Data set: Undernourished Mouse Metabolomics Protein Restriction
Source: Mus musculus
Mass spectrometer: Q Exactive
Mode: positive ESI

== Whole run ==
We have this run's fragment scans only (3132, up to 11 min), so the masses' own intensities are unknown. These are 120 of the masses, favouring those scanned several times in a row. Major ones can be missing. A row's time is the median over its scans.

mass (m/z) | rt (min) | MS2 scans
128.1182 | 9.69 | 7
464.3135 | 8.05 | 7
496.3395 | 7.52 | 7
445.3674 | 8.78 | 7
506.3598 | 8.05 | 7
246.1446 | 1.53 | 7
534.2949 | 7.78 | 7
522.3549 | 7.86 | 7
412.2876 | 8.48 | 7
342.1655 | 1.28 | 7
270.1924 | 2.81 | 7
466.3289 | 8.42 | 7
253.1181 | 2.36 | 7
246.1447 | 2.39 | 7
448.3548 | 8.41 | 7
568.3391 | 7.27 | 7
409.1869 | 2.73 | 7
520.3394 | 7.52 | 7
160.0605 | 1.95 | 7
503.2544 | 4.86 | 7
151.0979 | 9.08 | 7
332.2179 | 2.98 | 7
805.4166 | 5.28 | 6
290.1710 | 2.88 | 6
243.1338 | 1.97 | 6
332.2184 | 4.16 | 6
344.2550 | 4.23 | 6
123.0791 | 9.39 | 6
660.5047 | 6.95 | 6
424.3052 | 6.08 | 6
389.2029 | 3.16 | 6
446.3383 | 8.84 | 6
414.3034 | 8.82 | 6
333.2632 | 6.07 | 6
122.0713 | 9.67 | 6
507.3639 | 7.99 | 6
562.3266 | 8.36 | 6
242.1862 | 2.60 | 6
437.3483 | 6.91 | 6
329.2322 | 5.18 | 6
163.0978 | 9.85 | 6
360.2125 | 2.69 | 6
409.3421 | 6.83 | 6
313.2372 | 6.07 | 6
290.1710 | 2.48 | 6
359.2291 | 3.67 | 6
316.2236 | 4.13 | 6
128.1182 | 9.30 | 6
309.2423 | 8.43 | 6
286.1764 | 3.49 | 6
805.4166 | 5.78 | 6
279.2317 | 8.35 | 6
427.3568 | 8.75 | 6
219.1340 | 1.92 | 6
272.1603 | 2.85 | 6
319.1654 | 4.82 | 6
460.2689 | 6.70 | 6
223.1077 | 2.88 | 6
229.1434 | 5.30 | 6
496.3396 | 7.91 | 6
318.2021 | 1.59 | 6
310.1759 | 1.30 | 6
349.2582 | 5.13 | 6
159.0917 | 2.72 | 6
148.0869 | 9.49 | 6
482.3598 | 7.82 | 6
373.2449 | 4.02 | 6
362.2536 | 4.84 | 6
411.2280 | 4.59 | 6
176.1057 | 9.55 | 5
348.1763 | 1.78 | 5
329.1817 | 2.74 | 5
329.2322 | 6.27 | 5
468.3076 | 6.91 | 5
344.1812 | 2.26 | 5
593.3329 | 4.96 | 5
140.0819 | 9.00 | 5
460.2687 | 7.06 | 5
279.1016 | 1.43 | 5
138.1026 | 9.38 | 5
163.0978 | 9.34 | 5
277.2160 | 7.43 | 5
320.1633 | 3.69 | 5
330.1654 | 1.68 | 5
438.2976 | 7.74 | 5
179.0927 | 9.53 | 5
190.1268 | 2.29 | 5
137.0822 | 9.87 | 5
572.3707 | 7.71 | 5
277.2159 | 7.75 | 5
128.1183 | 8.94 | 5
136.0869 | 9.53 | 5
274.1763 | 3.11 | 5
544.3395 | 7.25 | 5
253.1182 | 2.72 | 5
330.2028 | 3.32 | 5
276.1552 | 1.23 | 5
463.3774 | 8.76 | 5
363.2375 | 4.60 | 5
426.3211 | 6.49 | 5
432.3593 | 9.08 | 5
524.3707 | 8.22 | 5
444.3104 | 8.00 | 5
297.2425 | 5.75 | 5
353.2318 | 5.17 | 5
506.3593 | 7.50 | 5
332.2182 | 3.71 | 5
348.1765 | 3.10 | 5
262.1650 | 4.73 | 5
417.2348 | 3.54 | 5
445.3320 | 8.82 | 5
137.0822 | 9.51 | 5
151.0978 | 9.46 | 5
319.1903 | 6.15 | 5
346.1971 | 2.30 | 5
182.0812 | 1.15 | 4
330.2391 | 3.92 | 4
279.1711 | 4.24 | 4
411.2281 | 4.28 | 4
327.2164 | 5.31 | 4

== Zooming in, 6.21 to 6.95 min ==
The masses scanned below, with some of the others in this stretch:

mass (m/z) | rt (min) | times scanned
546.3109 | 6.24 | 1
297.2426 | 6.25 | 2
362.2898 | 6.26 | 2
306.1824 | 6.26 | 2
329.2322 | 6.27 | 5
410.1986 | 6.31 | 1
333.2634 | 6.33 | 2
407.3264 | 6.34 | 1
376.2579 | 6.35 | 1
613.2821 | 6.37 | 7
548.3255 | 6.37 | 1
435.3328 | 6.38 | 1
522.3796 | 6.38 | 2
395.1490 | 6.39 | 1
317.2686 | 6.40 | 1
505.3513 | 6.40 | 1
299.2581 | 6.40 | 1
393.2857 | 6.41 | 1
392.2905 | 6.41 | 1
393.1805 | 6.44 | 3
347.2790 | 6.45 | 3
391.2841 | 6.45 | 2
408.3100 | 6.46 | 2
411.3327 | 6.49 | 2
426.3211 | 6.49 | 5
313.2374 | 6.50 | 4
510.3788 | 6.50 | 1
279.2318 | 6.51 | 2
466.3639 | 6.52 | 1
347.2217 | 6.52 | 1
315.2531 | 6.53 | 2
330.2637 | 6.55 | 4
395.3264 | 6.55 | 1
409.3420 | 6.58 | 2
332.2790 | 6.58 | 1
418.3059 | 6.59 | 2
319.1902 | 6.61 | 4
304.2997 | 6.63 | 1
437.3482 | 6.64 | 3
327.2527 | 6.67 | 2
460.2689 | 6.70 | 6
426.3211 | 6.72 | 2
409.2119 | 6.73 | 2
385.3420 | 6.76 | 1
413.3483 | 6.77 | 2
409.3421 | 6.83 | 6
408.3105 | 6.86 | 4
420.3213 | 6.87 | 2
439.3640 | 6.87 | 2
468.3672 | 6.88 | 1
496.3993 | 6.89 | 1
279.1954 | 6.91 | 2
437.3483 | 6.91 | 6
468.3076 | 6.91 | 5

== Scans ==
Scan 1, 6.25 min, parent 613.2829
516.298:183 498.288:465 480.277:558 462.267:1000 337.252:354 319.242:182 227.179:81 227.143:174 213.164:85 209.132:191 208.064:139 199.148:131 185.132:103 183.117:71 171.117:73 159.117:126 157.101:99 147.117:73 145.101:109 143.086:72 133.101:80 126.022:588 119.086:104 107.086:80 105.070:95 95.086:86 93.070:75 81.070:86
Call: Composition C26H49N2O10S2+; not identified further. Estimated probability 0.97.
Annotated peaks:
- 81.070: C6H9+
- 93.070: C7H9+
- 95.086: C7H11+
- 105.070: C8H9+
- 107.086: C8H11+
- 119.086: C9H11+
- 126.022: C2H8NO3S+
- 133.101: C10H13+
- 143.086: C11H11+
- 145.101: C11H13+
- 147.117: C11H15+
- 157.101: C12H13+
- 159.117: C12H15+
- 171.117: C13H15+
- 183.117: C14H15+
- 185.132: C14H17+
- 199.148: C15H19+
- 208.064: C7H14NO4S+
- 213.164: C16H21+
- 227.143: C16H19O+
- 227.179: C17H23+
- 516.298: C26H46NO7S+ (H3NO3S lost)

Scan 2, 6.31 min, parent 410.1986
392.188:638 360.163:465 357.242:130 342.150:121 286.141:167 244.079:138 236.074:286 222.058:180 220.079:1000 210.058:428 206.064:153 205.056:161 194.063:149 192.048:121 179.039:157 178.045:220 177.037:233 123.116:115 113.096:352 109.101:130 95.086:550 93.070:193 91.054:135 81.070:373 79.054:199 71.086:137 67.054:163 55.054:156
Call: Best ion formula, uncertain: C21H32NO5S+. Estimated probability 0.57.
Annotated peaks:
- 55.054: C4H7+
- 67.054: C5H7+
- 71.086: C5H11+
- 79.054: C6H7+
- 81.070: C6H9+
- 91.054: C7H7+
- 93.070: C7H9+
- 95.086: C7H11+
- 109.101: C8H13+
- 113.096: C7H13O+
- 123.116: C9H15+
- 177.037: C10H9OS+
- 178.045: C10H10OS+•
- 179.039: C9H9NOS+•
- 192.048: C10H10NOS+
- 194.063: C10H12NOS+
- 205.056: C11H11NOS+•
- 206.064: C11H12NOS+
- 210.058: C10H12NO2S+
- 220.079: C12H14NOS+
- 222.058: C11H12NO2S+
- 236.074: C12H14NO2S+
- 342.150: C17H26O5S+•
- 360.163: C20H26NO3S+
- 392.188: C21H30NO4S+ (H2O lost)

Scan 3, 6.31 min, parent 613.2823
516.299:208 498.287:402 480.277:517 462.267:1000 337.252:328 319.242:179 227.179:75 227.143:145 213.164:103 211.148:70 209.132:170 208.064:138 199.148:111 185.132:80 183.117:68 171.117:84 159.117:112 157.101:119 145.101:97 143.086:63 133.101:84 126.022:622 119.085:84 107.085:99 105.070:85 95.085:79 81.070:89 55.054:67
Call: Composition C26H49N2O10S2+; not identified further. Estimated probability 0.97. Likely class: Steroids and steroid derivatives.
Annotated peaks:
- 55.054: C4H7+
- 81.070: C6H9+
- 95.085: C7H11+
- 105.070: C8H9+
- 107.085: C8H11+
- 119.085: C9H11+
- 126.022: C2H8NO3S+
- 133.101: C10H13+
- 143.086: C11H11+
- 145.101: C11H13+
- 157.101: C12H13+
- 159.117: C12H15+
- 171.117: C13H15+
- 183.117: C14H15+
- 185.132: C14H17+
- 199.148: C15H19+
- 208.064: C7H14NO4S+
- 211.148: C16H19+
- 213.164: C16H21+
- 227.143: C16H19O+
- 227.179: C17H23+
- 516.299: C26H46NO7S+ (H3NO3S lost)

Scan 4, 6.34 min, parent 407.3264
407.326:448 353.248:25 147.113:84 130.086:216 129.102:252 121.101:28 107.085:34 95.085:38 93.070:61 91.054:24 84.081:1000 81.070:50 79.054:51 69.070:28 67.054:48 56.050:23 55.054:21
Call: Ion C24H43N2O3+, likely [M+H]+ of C24H42N2O3; structure open. Estimated probability 0.95.
Annotated peaks:
- 67.054: C5H7+
- 79.054: C6H7+
- 81.070: C6H9+
- 84.081: C5H10N+
- 93.070: C7H9+
- 129.102: C6H13N2O+
- 130.086: C6H12NO2+
- 147.113: C6H15N2O2+
- 407.326: precursor

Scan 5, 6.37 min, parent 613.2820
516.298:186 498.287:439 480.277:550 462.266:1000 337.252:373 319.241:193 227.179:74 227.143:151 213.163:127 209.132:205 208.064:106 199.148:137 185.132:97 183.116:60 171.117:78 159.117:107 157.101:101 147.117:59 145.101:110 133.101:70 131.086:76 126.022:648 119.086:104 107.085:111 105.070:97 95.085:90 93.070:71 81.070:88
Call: Composition C26H49N2O10S2+; not identified further. Estimated probability 0.97. Likely class: Steroids and steroid derivatives.
Annotated peaks:
- 81.070: C6H9+
- 93.070: C7H9+
- 95.085: C7H11+
- 105.070: C8H9+
- 107.085: C8H11+
- 119.086: C9H11+
- 126.022: C2H8NO3S+
- 131.086: C10H11+
- 133.101: C10H13+
- 145.101: C11H13+
- 147.117: C11H15+
- 157.101: C12H13+
- 159.117: C12H15+
- 171.117: C13H15+
- 183.116: C14H15+
- 185.132: C14H17+
- 199.148: C15H19+
- 208.064: C7H14NO4S+
- 213.163: C16H21+
- 227.143: C16H19O+
- 227.179: C17H23+
- 516.298: C26H46NO7S+ (H3NO3S lost)

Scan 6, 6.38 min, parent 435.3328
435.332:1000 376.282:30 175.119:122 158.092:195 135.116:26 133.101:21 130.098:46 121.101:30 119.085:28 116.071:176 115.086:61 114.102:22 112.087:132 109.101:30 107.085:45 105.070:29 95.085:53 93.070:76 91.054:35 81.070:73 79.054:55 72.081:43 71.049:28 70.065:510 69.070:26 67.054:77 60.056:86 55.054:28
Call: Ion C24H43N4O3+, likely [M+H]+ of C24H42N4O3; structure open. Estimated probability 0.98.
Annotated peaks:
- 55.054: C4H7+
- 67.054: C5H7+
- 69.070: C5H9+
- 70.065: C4H8N+
- 71.049: C4H7O+
- 72.081: C4H10N+
- 79.054: C6H7+
- 81.070: C6H9+
- 91.054: C7H7+
- 93.070: C7H9+
- 95.085: C7H11+
- 105.070: C8H9+
- 107.085: C8H11+
- 109.101: C8H13+
- 112.087: C5H10N3+
- 114.102: C5H12N3+
- 115.086: C5H11N2O+
- 116.071: C5H10NO2+
- 119.085: C9H11+
- 121.101: C9H13+
- 130.098: C5H12N3O+
- 133.101: C10H13+
- 135.116: C10H15+
- 158.092: C6H12N3O2+
- 175.119: C6H15N4O2+
- 435.332: precursor

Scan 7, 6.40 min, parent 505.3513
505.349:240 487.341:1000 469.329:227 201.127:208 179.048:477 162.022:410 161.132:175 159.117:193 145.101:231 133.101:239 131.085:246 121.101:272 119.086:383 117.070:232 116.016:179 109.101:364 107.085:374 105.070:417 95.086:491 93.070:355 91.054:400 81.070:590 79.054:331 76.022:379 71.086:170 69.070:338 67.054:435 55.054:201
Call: Best ion formula, uncertain: C30H49O6+. Estimated probability 0.71.
Annotated peaks:
- 55.054: C4H7+
- 67.054: C5H7+
- 69.070: C5H9+
- 71.086: C5H11+
- 79.054: C6H7+
- 81.070: C6H9+
- 91.054: C7H7+
- 93.070: C7H9+
- 95.086: C7H11+
- 105.070: C8H9+
- 107.085: C8H11+
- 109.101: C8H13+
- 117.070: C9H9+
- 119.086: C9H11+
- 121.101: C9H13+
- 131.085: C10H11+
- 133.101: C10H13+
- 145.101: C11H13+
- 159.117: C12H15+
- 161.132: C12H17+
- 179.048: C13H7O+
- 201.127: C14H17O+
- 469.329: C30H45O4+ (2 H2O lost)
- 487.341: C30H47O5+ (H2O lost)
- 505.349: precursor

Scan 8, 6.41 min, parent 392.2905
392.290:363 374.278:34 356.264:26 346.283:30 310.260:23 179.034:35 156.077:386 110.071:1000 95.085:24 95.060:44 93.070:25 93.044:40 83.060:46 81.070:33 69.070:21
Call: Ion C22H38N3O3+, likely [M+H]+ of C22H37N3O3; structure open. Estimated probability 0.97.
Annotated peaks:
- 83.060: C4H7N2+
- 93.044: C5H5N2+
- 95.060: C5H7N2+
- 110.071: C5H8N3+
- 156.077: C6H10N3O2+
- 392.290: precursor

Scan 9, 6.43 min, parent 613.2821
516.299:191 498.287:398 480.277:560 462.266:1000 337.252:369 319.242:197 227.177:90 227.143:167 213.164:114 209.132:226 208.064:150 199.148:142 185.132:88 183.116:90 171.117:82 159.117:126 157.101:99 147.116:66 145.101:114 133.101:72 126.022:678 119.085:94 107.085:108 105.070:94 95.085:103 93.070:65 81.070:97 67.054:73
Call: Composition C26H49N2O10S2+; not identified further. Estimated probability 0.97. Likely class: Steroids and steroid derivatives.
Annotated peaks:
- 67.054: C5H7+
- 81.070: C6H9+
- 93.070: C7H9+
- 95.085: C7H11+
- 105.070: C8H9+
- 107.085: C8H11+
- 119.085: C9H11+
- 126.022: C2H8NO3S+
- 133.101: C10H13+
- 145.101: C11H13+
- 147.116: C11H15+
- 157.101: C12H13+
- 159.117: C12H15+
- 171.117: C13H15+
- 183.116: C14H15+
- 185.132: C14H17+
- 199.148: C15H19+
- 208.064: C7H14NO4S+
- 213.164: C16H21+
- 227.143: C16H19O+
- 516.299: C26H46NO7S+ (H3NO3S lost)

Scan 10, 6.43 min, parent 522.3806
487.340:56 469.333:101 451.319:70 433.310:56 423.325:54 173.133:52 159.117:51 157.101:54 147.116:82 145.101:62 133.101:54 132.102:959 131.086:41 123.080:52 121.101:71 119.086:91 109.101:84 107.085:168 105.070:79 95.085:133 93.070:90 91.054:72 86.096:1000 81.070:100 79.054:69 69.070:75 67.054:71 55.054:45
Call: Best ion formula, uncertain: C30H52NO6+. A better scan would help confirm this. Estimated probability 0.79.
Annotated peaks:
- 55.054: C4H7+
- 67.054: C5H7+
- 69.070: C5H9+
- 79.054: C6H7+
- 81.070: C6H9+
- 91.054: C7H7+
- 93.070: C7H9+
- 95.085: C7H11+
- 105.070: C8H9+
- 107.085: C8H11+
- 109.101: C8H13+
- 119.086: C9H11+
- 121.101: C9H13+
- 123.080: C8H11O+
- 131.086: C10H11+
- 133.101: C10H13+
- 145.101: C11H13+
- 147.116: C11H15+
- 157.101: C12H13+
- 159.117: C12H15+
- 173.133: C13H17+
- 423.325: C29H43O2+
- 433.310: C30H41O2+
- 451.319: C30H43O3+
- 487.340: C30H47O5+ (H2O + NH3 lost)

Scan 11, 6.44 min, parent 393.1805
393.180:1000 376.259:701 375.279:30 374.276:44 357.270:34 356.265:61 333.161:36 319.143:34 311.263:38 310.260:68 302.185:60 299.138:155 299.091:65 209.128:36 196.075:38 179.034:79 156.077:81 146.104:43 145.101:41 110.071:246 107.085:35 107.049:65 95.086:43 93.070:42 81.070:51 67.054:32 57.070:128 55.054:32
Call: Small ions: 156.077 C6H10N3O2+, 145.101 C11H13+, 110.071 C5H8N3+, 107.085 C8H11+, 107.049 C7H7O+, 95.086 C7H11+, 93.070 C7H9+, 81.070 C6H9+, 57.070 C4H9+. Formula: undetermined. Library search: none.

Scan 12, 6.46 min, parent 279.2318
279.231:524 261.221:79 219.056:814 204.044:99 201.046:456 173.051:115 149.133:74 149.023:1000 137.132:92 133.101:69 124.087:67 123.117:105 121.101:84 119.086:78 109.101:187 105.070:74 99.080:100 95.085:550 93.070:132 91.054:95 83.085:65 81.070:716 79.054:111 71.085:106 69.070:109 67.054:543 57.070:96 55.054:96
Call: Composition C18H31O2+; not identified further. Estimated probability 0.99. Likely class: Fatty Acyls.
Annotated peaks:
- 55.054: C4H7+
- 57.070: C4H9+
- 67.054: C5H7+
- 69.070: C5H9+
- 71.085: C5H11+
- 79.054: C6H7+
- 81.070: C6H9+
- 83.085: C6H11+
- 91.054: C7H7+
- 93.070: C7H9+
- 95.085: C7H11+
- 99.080: C6H11O+
- 105.070: C8H9+
- 109.101: C8H13+
- 119.086: C9H11+
- 121.101: C9H13+
- 123.117: C9H15+
- 133.101: C10H13+
- 137.132: C10H17+
- 149.133: C11H17+
- 261.221: C18H29O+ (H2O lost)
- 279.231: precursor

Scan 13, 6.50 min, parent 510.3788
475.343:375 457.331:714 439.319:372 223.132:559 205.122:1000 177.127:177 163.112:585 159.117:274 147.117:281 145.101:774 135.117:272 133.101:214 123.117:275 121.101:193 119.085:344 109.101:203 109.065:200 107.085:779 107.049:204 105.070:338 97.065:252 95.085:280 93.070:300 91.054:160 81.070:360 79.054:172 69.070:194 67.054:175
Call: Composition C29H52NO6+; not identified further. Estimated probability 0.96.
Annotated peaks:
- 67.054: C5H7+
- 69.070: C5H9+
- 79.054: C6H7+
- 81.070: C6H9+
- 91.054: C7H7+
- 93.070: C7H9+
- 95.085: C7H11+
- 97.065: C6H9O+
- 105.070: C8H9+
- 107.049: C7H7O+
- 107.085: C8H11+
- 109.065: C7H9O+
- 109.101: C8H13+
- 119.085: C9H11+
- 121.101: C9H13+
- 123.117: C9H15+
- 133.101: C10H13+
- 135.117: C10H15+
- 145.101: C11H13+
- 147.117: C11H15+
- 159.117: C12H15+
- 163.112: C11H15O+
- 177.127: C12H17O+
- 205.122: C13H17O2+
- 223.132: C13H19O3+
- 439.319: C29H43O3+
- 457.331: C29H45O4+ (2 H2O + NH3 lost)
- 475.343: C29H47O5+ (H2O + NH3 lost)

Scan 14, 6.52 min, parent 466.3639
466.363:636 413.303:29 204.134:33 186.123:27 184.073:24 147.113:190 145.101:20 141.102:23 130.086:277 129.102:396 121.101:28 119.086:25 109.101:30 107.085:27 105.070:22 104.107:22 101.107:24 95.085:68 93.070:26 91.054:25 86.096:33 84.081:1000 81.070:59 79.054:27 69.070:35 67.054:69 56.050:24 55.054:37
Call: Best ion formula, uncertain: C26H48N3O4+. Estimated probability 0.85.
Annotated peaks:
- 67.054: C5H7+
- 81.070: C6H9+
- 84.081: C5H10N+
- 95.085: C7H11+
- 129.102: C6H13N2O+
- 130.086: C6H12NO2+
- 147.113: C6H15N2O2+
- 466.363: precursor

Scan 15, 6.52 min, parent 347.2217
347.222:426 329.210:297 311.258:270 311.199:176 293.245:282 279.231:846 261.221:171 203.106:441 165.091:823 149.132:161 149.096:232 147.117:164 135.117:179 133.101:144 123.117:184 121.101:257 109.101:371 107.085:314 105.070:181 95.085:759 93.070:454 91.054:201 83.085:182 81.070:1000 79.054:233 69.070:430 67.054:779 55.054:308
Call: Composition C21H31O4+; not identified further. Estimated probability 0.99.
Annotated peaks:
- 55.054: C4H7+
- 67.054: C5H7+
- 69.070: C5H9+
- 79.054: C6H7+
- 81.070: C6H9+
- 83.085: C6H11+
- 91.054: C7H7+
- 93.070: C7H9+
- 95.085: C7H11+
- 105.070: C8H9+
- 107.085: C8H11+
- 109.101: C8H13+
- 121.101: C9H13+
- 123.117: C9H15+
- 133.101: C10H13+
- 135.117: C10H15+
- 147.117: C11H15+
- 149.096: C10H13O+
- 149.132: C11H17+
- 165.091: C10H13O2+
- 203.106: C13H15O2+
- 261.221: C18H29O+ (C3H2O3 lost)
- 311.199: C21H27O2+ (2 H2O lost)
- 329.210: C21H29O3+ (H2O lost)
- 347.222: precursor

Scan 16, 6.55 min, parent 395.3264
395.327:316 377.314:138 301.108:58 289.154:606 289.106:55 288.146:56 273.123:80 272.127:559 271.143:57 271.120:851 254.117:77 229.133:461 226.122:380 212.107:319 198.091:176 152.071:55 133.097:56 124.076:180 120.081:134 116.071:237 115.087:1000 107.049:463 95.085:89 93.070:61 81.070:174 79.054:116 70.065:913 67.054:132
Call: Likely the lipid FA 18:2 amide of ornithine (C23H42N2O3, [M+H]+).

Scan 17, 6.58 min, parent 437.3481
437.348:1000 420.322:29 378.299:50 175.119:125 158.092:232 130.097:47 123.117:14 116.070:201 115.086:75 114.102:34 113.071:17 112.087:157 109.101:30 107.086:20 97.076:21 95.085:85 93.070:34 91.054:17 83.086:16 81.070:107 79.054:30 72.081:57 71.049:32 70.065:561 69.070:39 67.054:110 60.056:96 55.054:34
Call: Ion C24H45N4O3+, likely [M+H]+ of C24H44N4O3; structure open. Estimated probability 0.99. Likely class: Carboxylic acids and derivatives.
Annotated peaks:
- 55.054: C4H7+
- 67.054: C5H7+
- 69.070: C5H9+
- 70.065: C4H8N+
- 71.049: C4H7O+
- 72.081: C4H10N+
- 79.054: C6H7+
- 81.070: C6H9+
- 93.070: C7H9+
- 95.085: C7H11+
- 109.101: C8H13+
- 112.087: C5H10N3+
- 114.102: C5H12N3+
- 115.086: C5H11N2O+
- 116.070: C5H10NO2+
- 130.097: C5H12N3O+
- 158.092: C6H12N3O2+
- 175.119: C6H15N4O2+
- 378.299: C23H40NO3+ (CH5N3 lost)
- 420.322: C24H42N3O3+ (NH3 lost)
- 437.348: precursor

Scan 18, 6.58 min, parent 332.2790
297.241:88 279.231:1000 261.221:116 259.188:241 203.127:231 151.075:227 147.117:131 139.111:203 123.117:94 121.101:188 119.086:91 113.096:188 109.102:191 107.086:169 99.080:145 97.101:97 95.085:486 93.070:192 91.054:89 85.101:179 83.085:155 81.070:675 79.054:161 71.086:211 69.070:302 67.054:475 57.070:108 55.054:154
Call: Ion C18H38NO4+, likely [M+NH4]+ of C18H34O4; structure open. Estimated probability 0.96. Likely class: Fatty Acyls.
Annotated peaks:
- 55.054: C4H7+
- 57.070: C4H9+
- 67.054: C5H7+
- 69.070: C5H9+
- 71.086: C5H11+
- 79.054: C6H7+
- 81.070: C6H9+
- 83.085: C6H11+
- 85.101: C6H13+
- 91.054: C7H7+
- 93.070: C7H9+
- 95.085: C7H11+
- 97.101: C7H13+
- 99.080: C6H11O+
- 107.086: C8H11+
- 109.102: C8H13+
- 113.096: C7H13O+
- 119.086: C9H11+
- 121.101: C9H13+
- 123.117: C9H15+
- 139.111: C9H15O+
- 147.117: C11H15+
- 151.075: C9H11O2+
- 203.127: C10H19O4+
- 261.221: C18H29O+
- 279.231: C18H31O2+ (2 H2O + NH3 lost)
- 297.241: C18H33O3+ (H2O + NH3 lost)

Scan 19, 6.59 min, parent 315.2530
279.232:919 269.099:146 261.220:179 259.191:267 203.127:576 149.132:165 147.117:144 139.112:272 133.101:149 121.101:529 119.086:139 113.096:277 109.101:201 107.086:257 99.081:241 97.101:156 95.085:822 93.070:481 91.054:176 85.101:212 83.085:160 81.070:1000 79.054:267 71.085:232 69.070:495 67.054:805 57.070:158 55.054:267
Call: Elutes with scan 18, and together they fit one molecule, C18H34O4, as [M+NH4]+ there and [M+H]+ here. A weak lead: FA 18:1;O2, C18H34O4, [M+H]+. Estimated probability 0.54.
Annotated peaks:
- 55.054: C4H7+
- 57.070: C4H9+
- 67.054: C5H7+
- 69.070: C5H9+
- 71.085: C5H11+
- 79.054: C6H7+
- 81.070: C6H9+
- 83.085: C6H11+
- 85.101: C6H13+
- 91.054: C7H7+
- 93.070: C7H9+
- 95.085: C7H11+
- 97.101: C7H13+
- 99.081: C6H11O+
- 107.086: C8H11+
- 109.101: C8H13+
- 113.096: C7H13O+
- 119.086: C9H11+
- 121.101: C9H13+
- 133.101: C10H13+
- 139.112: C9H15O+
- 147.117: C11H15+
- 149.132: C11H17+
- 203.127: C10H19O4+
- 259.191: C14H27O4+ (C4H8 lost)
- 261.220: C18H29O+ (3 H2O lost)
- 279.232: C18H31O2+ (2 H2O lost)

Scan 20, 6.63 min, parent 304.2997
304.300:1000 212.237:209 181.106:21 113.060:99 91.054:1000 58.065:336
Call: Composition C21H38N+; not identified further. Estimated probability 1.00. Likely class: Benzene and substituted derivatives.
Annotated peaks:
- 58.065: C3H8N+
- 91.054: C7H7+
- 212.237: C14H30N+ (C7H8 lost)
- 304.300: precursor

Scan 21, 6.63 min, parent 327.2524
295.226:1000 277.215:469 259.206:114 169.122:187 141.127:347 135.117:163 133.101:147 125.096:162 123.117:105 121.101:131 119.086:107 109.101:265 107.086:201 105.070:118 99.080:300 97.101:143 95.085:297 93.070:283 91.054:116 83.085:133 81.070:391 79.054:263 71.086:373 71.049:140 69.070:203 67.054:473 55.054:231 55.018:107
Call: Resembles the [M+H-H2O]+ spectrum of FA 18:1;O2 (m/z 297.2424); the precursor differs by +CH2O. That gives C19H35O4+. Treat the relationship as a lead only.
Annotated peaks:
- 55.054: C4H7+
- 67.054: C5H7+
- 69.070: C5H9+
- 71.049: C4H7O+
- 71.086: C5H11+
- 79.054: C6H7+
- 81.070: C6H9+
- 83.085: C6H11+
- 91.054: C7H7+
- 93.070: C7H9+
- 95.085: C7H11+
- 97.101: C7H13+
- 99.080: C6H11O+
- 105.070: C8H9+
- 107.086: C8H11+
- 109.101: C8H13+
- 119.086: C9H11+
- 121.101: C9H13+
- 123.117: C9H15+
- 125.096: C8H13O+
- 133.101: C10H13+
- 135.117: C10H15+
- 141.127: C9H17O+
- 169.122: C10H17O2+

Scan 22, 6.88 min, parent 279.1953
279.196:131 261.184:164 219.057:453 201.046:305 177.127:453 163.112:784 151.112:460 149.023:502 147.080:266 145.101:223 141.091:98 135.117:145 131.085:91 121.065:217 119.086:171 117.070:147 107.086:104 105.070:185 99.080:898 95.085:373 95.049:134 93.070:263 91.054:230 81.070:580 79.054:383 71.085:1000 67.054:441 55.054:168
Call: Composition C17H27O3+; not identified further. Estimated probability 1.00.
Annotated peaks:
- 55.054: C4H7+
- 67.054: C5H7+
- 71.085: C5H11+
- 79.054: C6H7+
- 81.070: C6H9+
- 91.054: C7H7+
- 93.070: C7H9+
- 95.049: C6H7O+
- 95.085: C7H11+
- 99.080: C6H11O+
- 105.070: C8H9+
- 107.086: C8H11+
- 117.070: C9H9+
- 119.086: C9H11+
- 121.065: C8H9O+
- 131.085: C10H11+
- 135.117: C10H15+
- 141.091: C8H13O2+
- 145.101: C11H13+
- 147.080: C10H11O+
- 151.112: C10H15O+
- 163.112: C11H15O+
- 177.127: C12H17O+
- 261.184: C17H25O2+ (H2O lost)
- 279.196: precursor

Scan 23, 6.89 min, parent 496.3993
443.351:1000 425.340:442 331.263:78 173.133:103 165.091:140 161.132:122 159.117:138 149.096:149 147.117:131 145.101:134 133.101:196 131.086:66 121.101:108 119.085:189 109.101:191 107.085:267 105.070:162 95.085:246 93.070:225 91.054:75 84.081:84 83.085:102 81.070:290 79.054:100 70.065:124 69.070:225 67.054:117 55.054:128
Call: Composition C29H54NO5+; not identified further. Estimated probability 1.00.
Annotated peaks:
- 55.054: C4H7+
- 67.054: C5H7+
- 69.070: C5H9+
- 79.054: C6H7+
- 81.070: C6H9+
- 83.085: C6H11+
- 91.054: C7H7+
- 93.070: C7H9+
- 95.085: C7H11+
- 105.070: C8H9+
- 107.085: C8H11+
- 109.101: C8H13+
- 119.085: C9H11+
- 121.101: C9H13+
- 131.086: C10H11+
- 133.101: C10H13+
- 145.101: C11H13+
- 147.117: C11H15+
- 149.096: C10H13O+
- 159.117: C12H15+
- 161.132: C12H17+
- 165.091: C10H13O2+
- 173.133: C13H17+
- 425.340: C29H45O2+
- 443.351: C29H47O3+ (2 H2O + NH3 lost)

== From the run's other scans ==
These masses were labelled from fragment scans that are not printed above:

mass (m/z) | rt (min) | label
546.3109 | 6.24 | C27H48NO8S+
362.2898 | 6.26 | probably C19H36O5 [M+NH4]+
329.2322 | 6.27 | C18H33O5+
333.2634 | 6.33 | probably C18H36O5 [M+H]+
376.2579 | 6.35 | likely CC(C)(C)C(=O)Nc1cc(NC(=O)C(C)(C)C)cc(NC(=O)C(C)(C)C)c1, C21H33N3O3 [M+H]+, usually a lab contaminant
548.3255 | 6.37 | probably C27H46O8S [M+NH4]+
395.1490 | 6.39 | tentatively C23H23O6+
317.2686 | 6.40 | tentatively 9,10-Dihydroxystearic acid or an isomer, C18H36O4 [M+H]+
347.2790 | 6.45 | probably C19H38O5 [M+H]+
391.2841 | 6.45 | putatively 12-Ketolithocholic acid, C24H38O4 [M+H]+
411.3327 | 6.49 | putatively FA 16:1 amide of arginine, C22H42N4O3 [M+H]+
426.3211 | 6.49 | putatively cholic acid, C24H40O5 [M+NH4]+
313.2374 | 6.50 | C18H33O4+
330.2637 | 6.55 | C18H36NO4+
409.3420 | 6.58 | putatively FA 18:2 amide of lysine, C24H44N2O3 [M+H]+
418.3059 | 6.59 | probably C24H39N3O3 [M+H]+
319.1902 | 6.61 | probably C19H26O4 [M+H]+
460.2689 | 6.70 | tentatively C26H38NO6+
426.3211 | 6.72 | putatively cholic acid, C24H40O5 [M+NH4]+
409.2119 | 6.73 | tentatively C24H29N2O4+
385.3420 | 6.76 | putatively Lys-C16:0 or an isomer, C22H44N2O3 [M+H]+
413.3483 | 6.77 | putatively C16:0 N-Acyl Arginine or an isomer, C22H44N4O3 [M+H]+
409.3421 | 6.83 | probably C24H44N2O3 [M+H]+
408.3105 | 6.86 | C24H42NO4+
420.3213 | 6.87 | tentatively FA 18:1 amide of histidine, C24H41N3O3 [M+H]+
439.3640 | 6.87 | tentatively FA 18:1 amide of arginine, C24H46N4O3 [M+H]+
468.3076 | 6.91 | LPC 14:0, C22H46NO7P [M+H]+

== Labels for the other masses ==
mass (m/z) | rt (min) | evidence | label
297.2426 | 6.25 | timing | probably [M+H-2H2O]+ of the molecule that gives 333.2634 (C18H36O5)
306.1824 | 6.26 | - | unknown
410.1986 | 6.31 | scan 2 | tentatively C21H32NO5S+
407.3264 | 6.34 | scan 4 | probably C24H42N2O3 [M+H]+
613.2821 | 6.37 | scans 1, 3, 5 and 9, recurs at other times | C26H49N2O10S2+ (perhaps background, or a peak's tail)
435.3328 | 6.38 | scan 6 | probably C24H42N4O3 [M+H]+
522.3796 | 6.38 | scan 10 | tentatively C30H52NO6+
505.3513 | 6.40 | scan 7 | tentatively C30H49O6+
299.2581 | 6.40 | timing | probably [M+H-H2O]+ of the molecule that gives 317.2686 (tentatively 9,10-Dihydroxystearic acid or an isomer)
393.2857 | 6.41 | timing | probably [M+NH4]+ of the molecule that gives 376.2579 (C21H33N3O3), usually a lab contaminant
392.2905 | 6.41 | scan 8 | probably C22H37N3O3 [M+H]+
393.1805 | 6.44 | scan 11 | unknown
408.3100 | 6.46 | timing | probably [M+NH4]+ of the molecule that gives 391.2841 (putatively 12-Ketolithocholic acid)
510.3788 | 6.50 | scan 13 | C29H52NO6+
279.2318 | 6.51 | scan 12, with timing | probably [M+H-2H2O]+ of the molecule that gives 315.2531 (tentatively FA 18:1;O2)
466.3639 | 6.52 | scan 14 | tentatively C26H48N3O4+
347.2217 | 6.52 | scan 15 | C21H31O4+
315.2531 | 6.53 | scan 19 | tentatively FA 18:1;O2, C18H34O4 [M+H]+
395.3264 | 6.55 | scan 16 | likely FA 18:2 amide of ornithine, C23H42N2O3 [M+H]+
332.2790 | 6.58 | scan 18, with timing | probably [M+NH4]+ of the molecule that gives 315.2531 (tentatively FA 18:1;O2)
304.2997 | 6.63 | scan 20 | C21H38N+
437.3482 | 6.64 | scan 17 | probably C24H44N4O3 [M+H]+
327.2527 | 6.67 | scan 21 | C19H35O4+
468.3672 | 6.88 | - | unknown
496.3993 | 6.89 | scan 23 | C29H54NO5+
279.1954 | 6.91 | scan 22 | C17H27O3+
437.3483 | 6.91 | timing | probably [M+NH4]+ of the molecule that gives 420.3213 (tentatively FA 18:1 amide of histidine)

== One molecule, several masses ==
- At 6.33 min, 2 masses probably come from one molecule, C18H36O5: 333.2634 [M+H]+ and 297.2426 [M+H-2H2O]+.
- At 6.35 min, 2 masses probably come from one molecule, likely CC(C)(C)C(=O)Nc1cc(NC(=O)C(C)(C)C)cc(NC(=O)C(C)(C)C)c1 (C21H33N3O3), usually a lab contaminant: 376.2579 [M+H]+ and 393.2857 [M+NH4]+.
- At 6.40 min, 2 masses probably come from one molecule, tentatively 9,10-Dihydroxystearic acid or an isomer (C18H36O4): 317.2686 [M+H]+ and 299.2581 [M+H-H2O]+.
- At 6.45 min, 2 masses probably come from one molecule, putatively 12-Ketolithocholic acid (C24H38O4): 391.2841 [M+H]+ and 408.3100 [M+NH4]+.
- At 6.53 min, 3 masses probably come from one molecule, tentatively FA 18:1;O2 (C18H34O4): 315.2531 [M+H]+, 332.2790 [M+NH4]+ and 279.2318 [M+H-2H2O]+.
- At 6.87 min, 2 masses probably come from one molecule, tentatively FA 18:1 amide of histidine (C24H41N3O3): 420.3213 [M+H]+ and 437.3483 [M+NH4]+.